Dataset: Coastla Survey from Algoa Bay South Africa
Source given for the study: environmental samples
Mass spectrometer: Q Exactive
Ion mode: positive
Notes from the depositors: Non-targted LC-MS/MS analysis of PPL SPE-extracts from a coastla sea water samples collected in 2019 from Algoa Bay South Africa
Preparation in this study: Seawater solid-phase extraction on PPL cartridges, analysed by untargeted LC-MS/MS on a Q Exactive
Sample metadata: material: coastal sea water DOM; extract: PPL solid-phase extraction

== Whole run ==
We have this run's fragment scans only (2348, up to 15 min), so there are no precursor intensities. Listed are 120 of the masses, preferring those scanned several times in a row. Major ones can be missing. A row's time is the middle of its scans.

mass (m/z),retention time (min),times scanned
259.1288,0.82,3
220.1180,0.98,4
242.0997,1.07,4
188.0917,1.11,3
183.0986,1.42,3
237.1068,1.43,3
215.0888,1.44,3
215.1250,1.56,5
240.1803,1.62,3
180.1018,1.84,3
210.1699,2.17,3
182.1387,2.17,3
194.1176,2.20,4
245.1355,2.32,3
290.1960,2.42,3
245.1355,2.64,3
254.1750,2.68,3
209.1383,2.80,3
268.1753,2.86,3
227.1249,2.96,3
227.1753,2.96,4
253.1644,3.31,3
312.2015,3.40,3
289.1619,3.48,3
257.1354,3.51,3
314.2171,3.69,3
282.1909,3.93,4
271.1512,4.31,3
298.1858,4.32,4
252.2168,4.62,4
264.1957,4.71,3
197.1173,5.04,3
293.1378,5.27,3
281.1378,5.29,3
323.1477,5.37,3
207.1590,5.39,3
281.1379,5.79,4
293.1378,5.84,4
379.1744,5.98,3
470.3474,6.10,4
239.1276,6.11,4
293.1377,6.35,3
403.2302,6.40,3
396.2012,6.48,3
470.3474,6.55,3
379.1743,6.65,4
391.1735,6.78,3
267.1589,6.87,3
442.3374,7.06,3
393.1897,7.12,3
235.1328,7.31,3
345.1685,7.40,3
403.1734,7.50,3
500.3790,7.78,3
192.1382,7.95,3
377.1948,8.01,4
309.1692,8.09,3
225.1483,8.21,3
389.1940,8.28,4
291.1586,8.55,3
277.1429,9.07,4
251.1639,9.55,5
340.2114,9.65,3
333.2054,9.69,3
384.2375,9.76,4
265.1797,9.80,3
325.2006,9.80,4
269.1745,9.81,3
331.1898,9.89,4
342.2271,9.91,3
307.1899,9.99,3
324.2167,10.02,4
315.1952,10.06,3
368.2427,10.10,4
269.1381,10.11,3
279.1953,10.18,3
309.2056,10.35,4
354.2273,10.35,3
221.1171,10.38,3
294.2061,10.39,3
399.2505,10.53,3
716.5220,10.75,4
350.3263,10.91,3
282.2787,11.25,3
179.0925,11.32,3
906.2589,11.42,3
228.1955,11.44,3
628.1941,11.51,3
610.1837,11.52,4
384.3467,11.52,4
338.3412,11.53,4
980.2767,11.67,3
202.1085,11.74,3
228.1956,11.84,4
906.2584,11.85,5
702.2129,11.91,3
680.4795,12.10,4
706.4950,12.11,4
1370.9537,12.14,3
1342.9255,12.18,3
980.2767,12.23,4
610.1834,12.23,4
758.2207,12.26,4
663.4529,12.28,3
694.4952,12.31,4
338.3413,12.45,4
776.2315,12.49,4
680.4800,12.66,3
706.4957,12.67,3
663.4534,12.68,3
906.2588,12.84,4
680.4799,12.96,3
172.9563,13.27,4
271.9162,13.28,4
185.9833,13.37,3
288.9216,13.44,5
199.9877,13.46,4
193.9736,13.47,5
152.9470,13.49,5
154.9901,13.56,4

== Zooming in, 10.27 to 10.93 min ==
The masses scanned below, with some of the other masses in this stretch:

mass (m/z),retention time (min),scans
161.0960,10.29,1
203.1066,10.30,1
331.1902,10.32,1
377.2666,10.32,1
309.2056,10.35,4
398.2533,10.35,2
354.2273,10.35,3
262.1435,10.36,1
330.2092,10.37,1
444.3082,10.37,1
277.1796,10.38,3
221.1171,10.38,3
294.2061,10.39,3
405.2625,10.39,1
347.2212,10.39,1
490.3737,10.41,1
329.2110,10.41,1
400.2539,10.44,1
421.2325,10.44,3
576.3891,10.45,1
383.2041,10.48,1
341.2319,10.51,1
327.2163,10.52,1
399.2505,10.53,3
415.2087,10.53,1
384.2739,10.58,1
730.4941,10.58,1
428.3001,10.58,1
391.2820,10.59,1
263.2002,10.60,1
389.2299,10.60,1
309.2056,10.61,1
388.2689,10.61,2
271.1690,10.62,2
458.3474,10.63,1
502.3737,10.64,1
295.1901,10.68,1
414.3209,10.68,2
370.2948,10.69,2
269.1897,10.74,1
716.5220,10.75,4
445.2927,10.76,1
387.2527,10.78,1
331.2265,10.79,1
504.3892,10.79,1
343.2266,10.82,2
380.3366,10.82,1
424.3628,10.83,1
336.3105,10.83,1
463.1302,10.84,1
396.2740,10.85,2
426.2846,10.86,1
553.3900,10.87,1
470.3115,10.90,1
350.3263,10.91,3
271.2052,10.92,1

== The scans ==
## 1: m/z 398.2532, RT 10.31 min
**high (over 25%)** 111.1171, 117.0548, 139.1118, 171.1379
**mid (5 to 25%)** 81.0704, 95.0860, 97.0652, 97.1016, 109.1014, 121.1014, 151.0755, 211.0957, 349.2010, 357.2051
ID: Ion C21H36NO6+, likely [M+NH4]+ of C21H32O6; structure open.
Peak formulas, by exact mass: 81.0704 C6H9+; 95.0860 C7H11+; 97.0652 C6H9O+; 97.1016 C7H13+; 109.1014 C8H13+; 111.1171 C8H15+; 117.0548 C5H9O3+; 121.1014 C9H13+; 139.1118 C9H15O+; 151.0755 C9H11O2+; 171.1379 C10H19O2+; 349.2010 C20H29O5+

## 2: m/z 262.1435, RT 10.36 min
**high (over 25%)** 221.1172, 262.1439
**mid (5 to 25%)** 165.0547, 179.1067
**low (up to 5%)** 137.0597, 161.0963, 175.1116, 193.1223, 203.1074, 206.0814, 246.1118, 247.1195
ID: The ion is C15H20NO3+.
Peak formulas, by exact mass: 137.0597 C8H9O2+ (loss of C7H11NO); 161.0963 C11H13O+ (loss of C4H7NO2); 165.0547 C9H9O3+ (loss of C6H11N); 179.1067 C11H15O2+ (loss of C4H5NO); 206.0814 C11H12NO3+ (loss of C4H8); 221.1172 C13H17O3+ (loss of C2H3N); 262.1439 C15H20NO3+ precursor

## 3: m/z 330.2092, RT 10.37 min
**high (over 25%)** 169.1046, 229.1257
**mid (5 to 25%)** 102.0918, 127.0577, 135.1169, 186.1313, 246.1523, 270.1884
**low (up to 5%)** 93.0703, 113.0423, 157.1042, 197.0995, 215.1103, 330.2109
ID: Ion C17H32NO3S+, likely [M+H]+ of C17H31NO3S; structure open. Class: Carboxylic acids and derivatives.
Peak formulas, by exact mass: 102.0918 C5H12NO+; 127.0577 C7H11S+; 135.1169 C10H15+ (loss of C7H17NO3S); 169.1046 C10H17S+ (loss of C7H15NO3); 186.1313 C10H20NS+ (loss of C7H12O3); 229.1257 C12H21O2S+ (loss of C5H11NO); 246.1523 C12H24NO2S+ (loss of C5H8O); 270.1884 C15H28NOS+ (loss of C2H4O2); 330.2109 C17H32NO3S+ precursor

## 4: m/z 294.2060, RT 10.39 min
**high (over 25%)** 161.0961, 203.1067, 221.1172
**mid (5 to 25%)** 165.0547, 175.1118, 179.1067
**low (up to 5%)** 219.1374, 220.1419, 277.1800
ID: The ion is C17H28NO3+. Class: Benzene and substituted derivatives.
Peak formulas, by exact mass: 161.0961 C11H13O+ (loss of C6H15NO2); 165.0547 C9H9O3+ (loss of C8H19N); 175.1118 C12H15O+ (loss of C5H13NO2); 179.1067 C11H15O2+ (loss of C6H13NO); 221.1172 C13H17O3+ (loss of C4H11N)

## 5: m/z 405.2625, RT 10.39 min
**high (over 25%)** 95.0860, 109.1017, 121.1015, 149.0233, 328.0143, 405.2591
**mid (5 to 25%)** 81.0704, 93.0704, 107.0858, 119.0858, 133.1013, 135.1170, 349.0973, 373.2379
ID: Losses from the precursor: CH4O to 373.2379. Small ions: 135.1170 C10H15+, 121.1015 C9H13+, 119.0858 C9H11+, 109.1017 C8H13+, 107.0858 C8H11+, 95.0860 C7H11+, 93.0704 C7H9+, 81.0704 C6H9+. No confident formula. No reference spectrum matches.

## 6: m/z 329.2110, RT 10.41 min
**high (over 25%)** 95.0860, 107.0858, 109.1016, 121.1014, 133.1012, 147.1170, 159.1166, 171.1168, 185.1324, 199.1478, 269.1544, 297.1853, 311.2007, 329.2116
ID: The ion is C21H29O3+.
Peak formulas, by exact mass: 95.0860 C7H11+; 107.0858 C8H11+; 109.1016 C8H13+; 121.1014 C9H13+; 147.1170 C11H15+ (loss of C10H14O3); 159.1166 C12H15+ (loss of C9H14O3); 171.1168 C13H15+ (loss of C8H14O3); 185.1324 C14H17+ (loss of C7H12O3); 199.1478 C15H19+ (loss of C6H10O3); 269.1544 C18H21O2+ (loss of C3H8O); 297.1853 C20H25O2+ (loss of CH4O); 311.2007 C21H27O2+ (loss of H2O); 329.2116 C21H29O3+ precursor

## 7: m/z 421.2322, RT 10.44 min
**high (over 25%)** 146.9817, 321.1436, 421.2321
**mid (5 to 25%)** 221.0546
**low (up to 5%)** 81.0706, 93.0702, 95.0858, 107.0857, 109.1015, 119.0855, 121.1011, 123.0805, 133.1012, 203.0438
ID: Ion C18H39NaO7P+, likely [M+Na]+ of C18H39O7P; structure open. Class: Organic phosphoric acids and derivatives.
Peak formulas, by exact mass: 81.0706 C6H9+; 93.0702 C7H9+; 95.0858 C7H11+; 107.0857 C8H11+; 109.1015 C8H13+; 119.0855 C9H11+; 121.1011 C9H13+; 123.0805 C8H11O+; 146.9817 C2H5NaO4P+; 221.0546 C6H15NaO5P+; 321.1436 C12H27NaO6P+ (loss of C6H12O); 421.2321 C18H39NaO7P+ precursor
Chance of each structure for C18H39O7P [M+Na]+: Tri(butoxyethyl)phosphate, CCCCOCCOP(=O)(OCCOCCCC)OCCOCCCC: 0.16; something else: 0.84

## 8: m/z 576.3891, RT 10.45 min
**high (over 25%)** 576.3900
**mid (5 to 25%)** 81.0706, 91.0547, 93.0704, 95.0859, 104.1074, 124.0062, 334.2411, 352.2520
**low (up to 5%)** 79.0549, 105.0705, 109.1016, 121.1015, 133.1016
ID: Tentative composition C33H54NO7+. This scan alone may not settle the call.
Peak formulas, by exact mass: 79.0549 C6H7+; 81.0706 C6H9+; 91.0547 C7H7+; 93.0704 C7H9+; 95.0859 C7H11+; 104.1074 C5H14NO+; 105.0705 C8H9+; 109.1016 C8H13+; 121.1015 C9H13+; 576.3900 C33H54NO7+ precursor

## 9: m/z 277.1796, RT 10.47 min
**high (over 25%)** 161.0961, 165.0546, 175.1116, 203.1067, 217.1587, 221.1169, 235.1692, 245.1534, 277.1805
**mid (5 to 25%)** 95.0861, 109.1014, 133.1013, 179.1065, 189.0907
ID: The ion is C17H25O3+.
Peak formulas, by exact mass: 95.0861 C7H11+ (loss of C10H14O3); 109.1014 C8H13+ (loss of C9H12O3); 161.0961 C11H13O+ (loss of C6H12O2); 165.0546 C9H9O3+ (loss of C8H16); 175.1116 C12H15O+ (loss of C5H10O2); 179.1065 C11H15O2+ (loss of C6H10O); 189.0907 C12H13O2+ (loss of C5H12O); 203.1067 C13H15O2+ (loss of C4H10O); 217.1587 C15H21O+ (loss of C2H4O2); 221.1169 C13H17O3+ (loss of C4H8); 235.1692 C15H23O2+ (loss of C2H2O); 245.1534 C16H21O2+ (loss of CH4O); 277.1805 C17H25O3+ precursor

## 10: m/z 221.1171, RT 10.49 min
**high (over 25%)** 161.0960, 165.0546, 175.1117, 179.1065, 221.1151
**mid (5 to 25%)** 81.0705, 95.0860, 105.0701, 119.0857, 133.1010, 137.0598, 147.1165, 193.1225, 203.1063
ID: The ion is C13H17O3+.
Peak formulas, by exact mass: 81.0705 C6H9+ (loss of C7H8O3); 95.0860 C7H11+ (loss of C6H6O3); 105.0701 C8H9+ (loss of C5H8O3); 119.0857 C9H11+ (loss of C4H6O3); 137.0598 C8H9O2+ (loss of C5H8O); 147.1165 C11H15+ (loss of C2H2O3); 161.0960 C11H13O+ (loss of C2H4O2); 165.0546 C9H9O3+ (loss of C4H8); 175.1117 C12H15O+ (loss of CH2O2); 179.1065 C11H15O2+ (loss of C2H2O); 193.1225 C12H17O2+ (loss of CO); 203.1063 C13H15O2+ (loss of H2O)

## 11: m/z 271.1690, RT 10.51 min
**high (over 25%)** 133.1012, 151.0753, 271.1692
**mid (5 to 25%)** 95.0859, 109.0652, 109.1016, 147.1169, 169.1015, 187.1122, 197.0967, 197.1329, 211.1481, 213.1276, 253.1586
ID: The ion is C18H23O2+.
Peak formulas, by exact mass: 95.0859 C7H11+ (loss of C11H12O2); 109.0652 C7H9O+ (loss of C11H14O); 109.1016 C8H13+ (loss of C10H10O2); 147.1169 C11H15+ (loss of C7H8O2); 151.0753 C9H11O2+ (loss of C9H12); 169.1015 C13H13+ (loss of C5H10O2); 187.1122 C13H15O+ (loss of C5H8O); 197.0967 C14H13O+ (loss of C4H10O); 197.1329 C15H17+ (loss of C3H6O2); 211.1481 C16H19+ (loss of C2H4O2); 213.1276 C15H17O+ (loss of C3H6O); 253.1586 C18H21O+ (loss of H2O); 271.1692 C18H23O2+ precursor

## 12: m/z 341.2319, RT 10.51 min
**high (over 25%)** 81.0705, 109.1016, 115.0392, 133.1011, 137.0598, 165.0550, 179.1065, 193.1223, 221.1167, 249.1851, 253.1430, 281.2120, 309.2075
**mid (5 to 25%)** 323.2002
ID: Ion C19H33O5+, likely [M+H]+ of C19H32O5; structure open.
Peak formulas, by exact mass: 81.0705 C6H9+; 109.1016 C8H13+; 115.0392 C5H7O3+; 137.0598 C8H9O2+; 165.0550 C9H9O3+; 179.1065 C11H15O2+ (loss of C8H18O3); 193.1223 C12H17O2+ (loss of C7H16O3); 249.1851 C16H25O2+ (loss of C3H8O3); 281.2120 C17H29O3+ (loss of C2H4O2); 309.2075 C18H29O4+ (loss of CH4O)

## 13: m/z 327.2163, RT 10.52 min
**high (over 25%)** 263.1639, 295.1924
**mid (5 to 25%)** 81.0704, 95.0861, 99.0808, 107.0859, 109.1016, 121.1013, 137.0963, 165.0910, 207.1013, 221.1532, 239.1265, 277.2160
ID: Tentative composition C18H31O5+.
Peak formulas, by exact mass: 81.0704 C6H9+; 95.0861 C7H11+; 99.0808 C6H11O+; 107.0859 C8H11+; 109.1016 C8H13+; 121.1013 C9H13+; 137.0963 C9H13O+ (loss of C9H18O4); 165.0910 C10H13O2+ (loss of C8H18O3); 221.1532 C14H21O2+ (loss of C4H10O3); 263.1639 C16H23O3+; 295.1924 C17H27O4+ (loss of CH4O)

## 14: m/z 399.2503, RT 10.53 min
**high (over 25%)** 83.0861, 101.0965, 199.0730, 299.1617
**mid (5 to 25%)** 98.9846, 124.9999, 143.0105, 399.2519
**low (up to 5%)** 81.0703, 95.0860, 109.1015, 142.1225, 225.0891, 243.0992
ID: Level 3: C18H39O7P | [M+H]+ | Tri(butoxyethyl)phosphate or isomer | CCCCOCCOP(=O)(OCCOCCCC)OCCOCCCC. Belongs to Organic acids and derivatives > Organic phosphoric acids and derivatives.
Peak formulas, by exact mass: 83.0861 C6H11+; 98.9846 H4O4P+; 101.0965 C6H13O+; 124.9999 C2H6O4P+; 143.0105 C2H8O5P+; 199.0730 C6H16O5P+; 225.0891 C8H18O5P+ (loss of C10H22O2); 243.0992 C8H20O6P+ (loss of C10H20O); 299.1617 C12H28O6P+ (loss of C6H12O); 399.2519 C18H40O7P+ precursor

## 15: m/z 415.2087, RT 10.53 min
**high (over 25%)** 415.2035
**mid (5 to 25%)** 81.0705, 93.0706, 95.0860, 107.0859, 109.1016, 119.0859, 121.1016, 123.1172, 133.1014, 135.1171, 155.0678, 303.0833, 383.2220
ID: Small ions: 135.1171 C10H15+, 123.1172 C9H15+, 121.1016 C9H13+, 119.0859 C9H11+, 109.1016 C8H13+, 107.0859 C8H11+, 95.0860 C7H11+, 93.0706 C7H9+, 81.0705 C6H9+. No confident formula. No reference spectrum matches.

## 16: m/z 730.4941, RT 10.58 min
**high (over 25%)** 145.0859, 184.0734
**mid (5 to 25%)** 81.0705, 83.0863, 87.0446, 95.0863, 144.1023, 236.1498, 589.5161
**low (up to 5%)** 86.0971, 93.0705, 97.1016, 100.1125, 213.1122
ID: Small ions: 144.1023 C7H14NO2+, 95.0863 C7H11+, 87.0446 C4H7O2+, 83.0863 C6H11+, 81.0705 C6H9+. No confident formula. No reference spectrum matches.

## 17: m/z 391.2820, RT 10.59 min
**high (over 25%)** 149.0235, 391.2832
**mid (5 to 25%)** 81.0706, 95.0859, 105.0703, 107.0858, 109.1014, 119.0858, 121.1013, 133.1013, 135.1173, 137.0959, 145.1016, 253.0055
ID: Tentative composition C22H40NaO4+.

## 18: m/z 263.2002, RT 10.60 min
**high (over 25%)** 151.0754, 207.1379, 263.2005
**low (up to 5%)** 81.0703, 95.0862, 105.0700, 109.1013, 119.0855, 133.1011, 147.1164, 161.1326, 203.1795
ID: The ion is C17H27O2+.
Peak formulas, by exact mass: 151.0754 C9H11O2+ (loss of C8H16); 207.1379 C13H19O2+ (loss of C4H8); 263.2005 C17H27O2+ precursor

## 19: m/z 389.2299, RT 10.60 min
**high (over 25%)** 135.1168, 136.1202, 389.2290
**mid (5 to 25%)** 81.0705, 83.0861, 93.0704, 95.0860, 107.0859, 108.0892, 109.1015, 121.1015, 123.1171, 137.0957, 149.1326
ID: Ion C21H34NaO5+, likely [M+Na]+ of C21H34O5; structure open.
Peak formulas, by exact mass: 81.0705 C6H9+; 83.0861 C6H11+; 93.0704 C7H9+; 95.0860 C7H11+; 107.0859 C8H11+; 109.1015 C8H13+; 121.1015 C9H13+; 123.1171 C9H15+; 135.1168 C10H15+; 137.0957 C9H13O+; 149.1326 C11H17+; 389.2290 C21H34NaO5+ precursor

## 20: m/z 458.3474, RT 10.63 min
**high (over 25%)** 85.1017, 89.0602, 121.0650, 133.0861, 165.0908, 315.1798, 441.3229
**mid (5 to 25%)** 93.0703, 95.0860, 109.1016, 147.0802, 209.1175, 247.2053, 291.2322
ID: The ion is C25H48NO6+. Class: Benzene and substituted derivatives.
Peak formulas, by exact mass: 85.1017 C6H13+; 93.0703 C7H9+; 95.0860 C7H11+; 109.1016 C8H13+; 121.0650 C8H9O+; 147.0802 C10H11O+; 165.0908 C10H13O2+; 209.1175 C12H17O3+; 247.2053 C17H27O+; 315.1798 C16H27O6+ (loss of C9H21N); 441.3229 C25H45O6+ (loss of NH3)

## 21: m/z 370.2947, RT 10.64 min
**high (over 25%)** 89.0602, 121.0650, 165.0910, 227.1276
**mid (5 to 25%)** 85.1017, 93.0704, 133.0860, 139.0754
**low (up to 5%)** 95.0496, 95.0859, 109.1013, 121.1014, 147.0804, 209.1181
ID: Ion C21H40NO4+, likely [M+NH4]+ of C21H36O4; structure open. Class: Phenol ethers.
Peak formulas, by exact mass: 85.1017 C6H13+; 93.0704 C7H9+; 95.0496 C6H7O+; 95.0859 C7H11+; 109.1013 C8H13+; 121.0650 C8H9O+; 139.0754 C8H11O2+; 147.0804 C10H11O+; 165.0910 C10H13O2+; 227.1276 C12H19O4+ (loss of C9H21N)
Chance of each structure for C21H36O4 [M+NH4]+: CCCCCCC(C)(C)c1ccc(OCCOCCOCCO)cc1: 0.29; something else: 0.71

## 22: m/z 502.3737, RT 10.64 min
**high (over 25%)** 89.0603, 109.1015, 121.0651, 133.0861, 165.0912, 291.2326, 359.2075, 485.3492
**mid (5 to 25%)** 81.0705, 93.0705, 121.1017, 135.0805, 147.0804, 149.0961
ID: The ion is C27H52NO7+.
Peak formulas, by exact mass: 81.0705 C6H9+; 93.0705 C7H9+; 109.1015 C8H13+; 121.0651 C8H9O+; 121.1017 C9H13+; 135.0805 C9H11O+; 147.0804 C10H11O+; 149.0961 C10H13O+; 165.0912 C10H13O2+; 359.2075 C18H31O7+ (loss of C9H21N); 485.3492 C27H49O7+ (loss of NH3)

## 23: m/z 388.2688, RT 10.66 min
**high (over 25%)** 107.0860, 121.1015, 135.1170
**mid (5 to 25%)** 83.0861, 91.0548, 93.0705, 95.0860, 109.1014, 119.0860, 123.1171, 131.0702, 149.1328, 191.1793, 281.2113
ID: Ion C20H38NO6+, likely [M+NH4]+ of C20H34O6; structure open.
Peak formulas, by exact mass: 83.0861 C6H11+; 91.0548 C7H7+; 93.0705 C7H9+; 95.0860 C7H11+; 107.0860 C8H11+; 109.1014 C8H13+; 119.0860 C9H11+; 121.1015 C9H13+; 123.1171 C9H15+; 131.0702 C6H11O3+; 135.1170 C10H15+; 149.1328 C11H17+; 191.1793 C14H23+ (loss of C6H15NO6); 281.2113 C17H29O3+ (loss of C3H9NO3)

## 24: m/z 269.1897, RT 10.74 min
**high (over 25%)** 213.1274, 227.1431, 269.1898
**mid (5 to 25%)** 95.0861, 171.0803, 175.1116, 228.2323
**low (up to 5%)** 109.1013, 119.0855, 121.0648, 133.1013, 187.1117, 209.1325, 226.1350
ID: The ion is C19H25O+.
Peak formulas, by exact mass: 95.0861 C7H11+ (loss of C12H14O); 109.1013 C8H13+ (loss of C11H12O); 119.0855 C9H11+ (loss of C10H14O); 121.0648 C8H9O+ (loss of C11H16); 171.0803 C12H11O+ (loss of C7H14); 175.1116 C12H15O+ (loss of C7H10); 187.1117 C13H15O+ (loss of C6H10); 209.1325 C16H17+ (loss of C3H8O); 213.1274 C15H17O+ (loss of C4H8); 227.1431 C16H19O+ (loss of C3H6); 269.1898 C19H25O+ precursor

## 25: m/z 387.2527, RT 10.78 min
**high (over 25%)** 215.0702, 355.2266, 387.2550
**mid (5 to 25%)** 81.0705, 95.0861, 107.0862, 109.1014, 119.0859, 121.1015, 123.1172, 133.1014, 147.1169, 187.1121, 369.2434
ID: The ion is C24H35O4+.
Peak formulas, by exact mass: 81.0705 C6H9+; 95.0861 C7H11+; 107.0862 C8H11+; 109.1014 C8H13+; 119.0859 C9H11+; 121.1015 C9H13+; 123.1172 C9H15+; 147.1169 C11H15+; 187.1121 C13H15O+; 215.0702 C13H11O3+ (loss of C11H24O); 355.2266 C23H31O3+ (loss of CH4O); 369.2434 C24H33O3+ (loss of H2O); 387.2550 C24H35O4+ precursor

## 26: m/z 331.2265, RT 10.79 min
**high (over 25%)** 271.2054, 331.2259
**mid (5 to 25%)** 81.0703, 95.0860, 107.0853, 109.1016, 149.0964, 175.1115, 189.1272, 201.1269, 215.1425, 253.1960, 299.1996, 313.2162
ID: The ion is C21H31O3+.
Peak formulas, by exact mass: 81.0703 C6H9+; 95.0860 C7H11+; 107.0853 C8H11+; 109.1016 C8H13+; 149.0964 C10H13O+ (loss of C11H18O2); 175.1115 C12H15O+ (loss of C9H16O2); 189.1272 C13H17O+ (loss of C8H14O2); 253.1960 C19H25+ (loss of C2H6O3); 271.2054 C19H27O+ (loss of C2H4O2); 313.2162 C21H29O2+ (loss of H2O); 331.2259 C21H31O3+ precursor

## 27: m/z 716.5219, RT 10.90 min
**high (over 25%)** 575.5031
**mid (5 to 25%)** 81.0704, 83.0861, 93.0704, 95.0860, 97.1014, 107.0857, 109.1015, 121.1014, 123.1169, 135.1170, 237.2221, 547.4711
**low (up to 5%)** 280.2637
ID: Fragments are those of a phosphatidylethanolamine. Mass fits PE 34:2, C39H74NO8P, as [M+H]+.
Peak formulas, by exact mass: 81.0704 C6H9+; 83.0861 C6H11+; 93.0704 C7H9+; 95.0860 C7H11+; 97.1014 C7H13+; 107.0857 C8H11+; 109.1015 C8H13+; 121.1014 C9H13+; 123.1169 C9H15+; 135.1170 C10H15+; 237.2221 C16H29O+; 280.2637 C18H34NO+; 575.5031 C37H67O4+ (loss of C2H8NO4P)

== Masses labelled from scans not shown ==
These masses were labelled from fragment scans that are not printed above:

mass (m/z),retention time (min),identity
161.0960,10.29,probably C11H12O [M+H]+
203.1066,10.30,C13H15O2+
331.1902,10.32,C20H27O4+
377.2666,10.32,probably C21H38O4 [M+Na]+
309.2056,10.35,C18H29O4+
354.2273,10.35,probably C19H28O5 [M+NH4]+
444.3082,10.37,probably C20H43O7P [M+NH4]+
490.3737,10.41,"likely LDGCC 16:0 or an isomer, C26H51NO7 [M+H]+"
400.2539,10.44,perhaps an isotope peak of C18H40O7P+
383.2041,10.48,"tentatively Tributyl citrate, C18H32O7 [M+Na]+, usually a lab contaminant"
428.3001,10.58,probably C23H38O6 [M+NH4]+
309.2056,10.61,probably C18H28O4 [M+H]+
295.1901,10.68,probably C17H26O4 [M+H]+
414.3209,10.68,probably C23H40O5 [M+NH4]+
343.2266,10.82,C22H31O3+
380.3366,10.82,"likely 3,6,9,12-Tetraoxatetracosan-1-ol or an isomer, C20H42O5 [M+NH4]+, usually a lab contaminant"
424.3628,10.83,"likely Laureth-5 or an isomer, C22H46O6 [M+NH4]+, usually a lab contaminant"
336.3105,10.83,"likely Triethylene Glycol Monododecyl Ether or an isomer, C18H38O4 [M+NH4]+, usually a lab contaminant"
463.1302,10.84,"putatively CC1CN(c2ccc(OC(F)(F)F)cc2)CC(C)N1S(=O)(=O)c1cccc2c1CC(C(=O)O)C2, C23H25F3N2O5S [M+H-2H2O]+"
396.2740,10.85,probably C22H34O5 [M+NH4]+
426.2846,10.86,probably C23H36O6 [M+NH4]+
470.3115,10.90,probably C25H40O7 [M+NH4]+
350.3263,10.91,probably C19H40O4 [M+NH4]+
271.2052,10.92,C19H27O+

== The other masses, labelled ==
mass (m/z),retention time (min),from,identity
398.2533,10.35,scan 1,probably C21H32O6 [M+NH4]+
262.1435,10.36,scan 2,C15H20NO3+
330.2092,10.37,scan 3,probably C17H31NO3S [M+H]+
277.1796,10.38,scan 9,C17H25O3+
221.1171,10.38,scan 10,C13H17O3+
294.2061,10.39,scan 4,C17H28NO3+
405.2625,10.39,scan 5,not assigned
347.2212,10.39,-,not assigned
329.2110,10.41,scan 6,C21H29O3+
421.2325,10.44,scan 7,probably C18H39O7P [M+Na]+
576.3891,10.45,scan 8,tentatively C33H54NO7+
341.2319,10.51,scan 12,probably C19H32O5 [M+H]+
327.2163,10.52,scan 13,tentatively C18H31O5+
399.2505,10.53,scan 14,"tentatively Tri(butoxyethyl)phosphate or an isomer, C18H39O7P [M+H]+, usually a lab contaminant"
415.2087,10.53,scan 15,not assigned
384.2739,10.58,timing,probably [M+NH4]+ of the molecule that gives 389.2299 (C21H34O5)
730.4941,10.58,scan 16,not assigned
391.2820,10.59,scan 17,tentatively C22H40NaO4+
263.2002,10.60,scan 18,C17H27O2+
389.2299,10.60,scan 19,probably C21H34O5 [M+Na]+
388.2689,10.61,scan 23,probably C20H34O6 [M+NH4]+
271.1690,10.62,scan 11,C18H23O2+
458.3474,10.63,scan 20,C25H48NO6+
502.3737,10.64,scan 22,C27H52NO7+
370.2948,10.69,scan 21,probably C21H36O4 [M+NH4]+
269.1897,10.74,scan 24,C19H25O+
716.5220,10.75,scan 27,"PE 34:2, C39H74NO8P [M+H]+"
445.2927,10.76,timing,"probably [M+K]+ of the molecule that gives 424.3628 (likely Laureth-5 or an isomer), usually a lab contaminant"
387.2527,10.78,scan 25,C24H35O4+
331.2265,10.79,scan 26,C21H31O3+
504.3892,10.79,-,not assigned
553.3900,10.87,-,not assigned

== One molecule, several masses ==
- At 10.60 min, 2 masses probably come from one molecule, C21H34O5: 389.2299 [M+Na]+ and 384.2739 [M+NH4]+.
- At 10.83 min, 2 masses probably come from one molecule, likely Laureth-5 or an isomer (C22H46O6), usually a lab contaminant: 424.3628 [M+NH4]+ and 445.2927 [M+K]+.